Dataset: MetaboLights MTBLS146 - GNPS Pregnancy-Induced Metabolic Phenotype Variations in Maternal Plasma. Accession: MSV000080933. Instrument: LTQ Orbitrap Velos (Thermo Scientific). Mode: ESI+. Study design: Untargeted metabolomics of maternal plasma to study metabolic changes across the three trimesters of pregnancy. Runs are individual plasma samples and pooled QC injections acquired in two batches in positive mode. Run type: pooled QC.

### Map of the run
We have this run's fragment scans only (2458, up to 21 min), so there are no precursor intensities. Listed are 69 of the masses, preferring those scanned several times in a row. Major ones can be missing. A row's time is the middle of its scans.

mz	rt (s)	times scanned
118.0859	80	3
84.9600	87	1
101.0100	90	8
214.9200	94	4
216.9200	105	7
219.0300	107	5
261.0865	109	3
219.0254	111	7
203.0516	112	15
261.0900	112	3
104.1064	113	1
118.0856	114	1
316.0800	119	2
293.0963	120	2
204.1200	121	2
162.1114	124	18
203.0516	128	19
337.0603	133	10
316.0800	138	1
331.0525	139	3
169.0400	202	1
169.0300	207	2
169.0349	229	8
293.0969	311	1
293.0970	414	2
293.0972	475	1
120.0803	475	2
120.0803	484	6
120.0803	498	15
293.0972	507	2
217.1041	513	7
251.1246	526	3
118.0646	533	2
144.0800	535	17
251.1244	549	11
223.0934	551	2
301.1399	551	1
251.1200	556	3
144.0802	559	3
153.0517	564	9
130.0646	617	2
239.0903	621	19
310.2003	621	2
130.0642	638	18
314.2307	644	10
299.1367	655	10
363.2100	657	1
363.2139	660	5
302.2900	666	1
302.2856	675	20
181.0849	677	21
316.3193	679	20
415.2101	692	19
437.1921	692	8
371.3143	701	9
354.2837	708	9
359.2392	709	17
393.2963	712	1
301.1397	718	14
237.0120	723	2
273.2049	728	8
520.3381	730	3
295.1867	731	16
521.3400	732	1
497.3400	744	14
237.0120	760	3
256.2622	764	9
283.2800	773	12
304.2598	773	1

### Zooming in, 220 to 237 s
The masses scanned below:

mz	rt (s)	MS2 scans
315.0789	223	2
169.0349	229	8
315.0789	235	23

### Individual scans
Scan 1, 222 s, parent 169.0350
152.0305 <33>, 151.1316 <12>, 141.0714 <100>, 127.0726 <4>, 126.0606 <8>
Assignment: Ion formula probably C5H5N4O3+. A better scan would help confirm this. Some main peaks are unassigned, so the spectrum may be mixed.

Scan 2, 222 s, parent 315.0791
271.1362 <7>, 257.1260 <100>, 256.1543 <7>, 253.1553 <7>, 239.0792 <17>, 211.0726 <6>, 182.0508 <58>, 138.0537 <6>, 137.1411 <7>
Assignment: Ion formula probably C10H16N2NaO8+. A better scan would help confirm this. Some main peaks are unassigned, so the spectrum may be mixed.

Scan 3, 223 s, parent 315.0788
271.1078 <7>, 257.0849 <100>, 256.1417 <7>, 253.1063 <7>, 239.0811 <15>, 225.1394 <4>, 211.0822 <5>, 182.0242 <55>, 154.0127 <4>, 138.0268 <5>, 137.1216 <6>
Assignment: Best structure, with high confidence: EDTA, O=C(O)CN(CCN(CC(=O)O)CC(=O)O)CC(=O)O (C10H16N2O8, [M+Na]+). Likely class: Carboxylic acids and derivatives. A better scan would help confirm this.
Annotated peaks:
m/z 211.0822 C7H15O7+ loss of C3HN2NaO
m/z 154.0127 C6H4NO4+
Candidates for C10H16N2O8 [M+Na]+, with the chance of each:
EDTA, O=C(O)CN(CCN(CC(=O)O)CC(=O)O)CC(=O)O, p=91%
something else, p=9%

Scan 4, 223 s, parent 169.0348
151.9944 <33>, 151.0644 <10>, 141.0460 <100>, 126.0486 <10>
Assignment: Ion formula probably C5H5N4O3+. A better scan would help confirm this. Some main peaks are unassigned, so the spectrum may be mixed.

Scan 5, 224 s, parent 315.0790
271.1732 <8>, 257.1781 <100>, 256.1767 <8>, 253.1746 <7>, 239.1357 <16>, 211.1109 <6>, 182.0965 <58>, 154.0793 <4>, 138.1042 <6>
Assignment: Ion formula probably C10H16N2NaO8+. A better scan would help confirm this. Some main peaks are unassigned, so the spectrum may be mixed.

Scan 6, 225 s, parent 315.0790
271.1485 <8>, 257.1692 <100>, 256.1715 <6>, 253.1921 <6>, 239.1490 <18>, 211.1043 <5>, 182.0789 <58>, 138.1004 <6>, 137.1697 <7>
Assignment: The ion is C10H16N2NaO8+. A better scan would help confirm this. Some main peaks are unassigned, so the spectrum may be mixed.

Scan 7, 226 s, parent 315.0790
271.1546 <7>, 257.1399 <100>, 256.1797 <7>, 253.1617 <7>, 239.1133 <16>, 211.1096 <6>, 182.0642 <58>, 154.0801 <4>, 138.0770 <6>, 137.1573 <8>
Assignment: The ion is C10H16N2NaO8+. A better scan would help confirm this. Some main peaks are unassigned, so the spectrum may be mixed.

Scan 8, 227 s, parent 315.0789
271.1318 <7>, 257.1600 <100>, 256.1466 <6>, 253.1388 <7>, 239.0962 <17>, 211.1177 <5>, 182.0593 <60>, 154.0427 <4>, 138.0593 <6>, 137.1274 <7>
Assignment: Ion formula probably C10H16N2NaO8+. A better scan would help confirm this. Some main peaks are unassigned, so the spectrum may be mixed.

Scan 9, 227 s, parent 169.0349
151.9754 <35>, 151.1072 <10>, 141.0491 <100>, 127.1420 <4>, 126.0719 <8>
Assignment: Ion formula probably C5H5N4O3+. A better scan would help confirm this. Some main peaks are unassigned, so the spectrum may be mixed.

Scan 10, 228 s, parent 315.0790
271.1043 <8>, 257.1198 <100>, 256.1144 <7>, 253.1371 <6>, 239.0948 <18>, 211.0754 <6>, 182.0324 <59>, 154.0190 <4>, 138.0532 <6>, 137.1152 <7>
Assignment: Ion formula probably C10H16N2NaO8+. A better scan would help confirm this. Some main peaks are unassigned, so the spectrum may be mixed.

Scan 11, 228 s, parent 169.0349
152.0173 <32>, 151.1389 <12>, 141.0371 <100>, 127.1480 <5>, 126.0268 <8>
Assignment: Ion formula probably C5H5N4O3+. A better scan would help confirm this.

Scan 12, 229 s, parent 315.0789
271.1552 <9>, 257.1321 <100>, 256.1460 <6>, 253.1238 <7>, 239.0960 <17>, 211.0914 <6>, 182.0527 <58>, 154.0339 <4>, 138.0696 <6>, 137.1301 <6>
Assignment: The ion is C10H16N2NaO8+. A better scan would help confirm this. Some main peaks are unassigned, so the spectrum may be mixed.

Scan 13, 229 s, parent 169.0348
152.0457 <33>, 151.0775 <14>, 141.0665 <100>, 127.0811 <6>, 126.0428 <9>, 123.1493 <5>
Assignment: Ion formula probably C5H5N4O3+. A better scan would help confirm this. Some main peaks are unassigned, so the spectrum may be mixed.

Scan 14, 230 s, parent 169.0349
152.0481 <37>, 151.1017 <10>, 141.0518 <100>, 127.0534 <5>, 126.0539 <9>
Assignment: Ion formula probably C5H5N4O3+. A better scan would help confirm this. Some main peaks are unassigned, so the spectrum may be mixed.

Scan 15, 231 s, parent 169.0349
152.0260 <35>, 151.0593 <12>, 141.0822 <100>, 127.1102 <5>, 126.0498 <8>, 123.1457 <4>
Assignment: Ion formula probably C5H5N4O3+. A better scan would help confirm this. Some main peaks are unassigned, so the spectrum may be mixed.

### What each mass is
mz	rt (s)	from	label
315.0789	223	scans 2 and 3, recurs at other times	likely EDTA, C10H16N2O8 [M+Na]+, usually a lab contaminant (perhaps background, or a peak's tail)
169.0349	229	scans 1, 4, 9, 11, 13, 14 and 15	tentatively C5H5N4O3+ (the spectrum may be mixed)
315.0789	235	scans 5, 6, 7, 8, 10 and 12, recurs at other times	tentatively C10H16N2NaO8+ (the spectrum may be mixed) (perhaps background, or a peak's tail)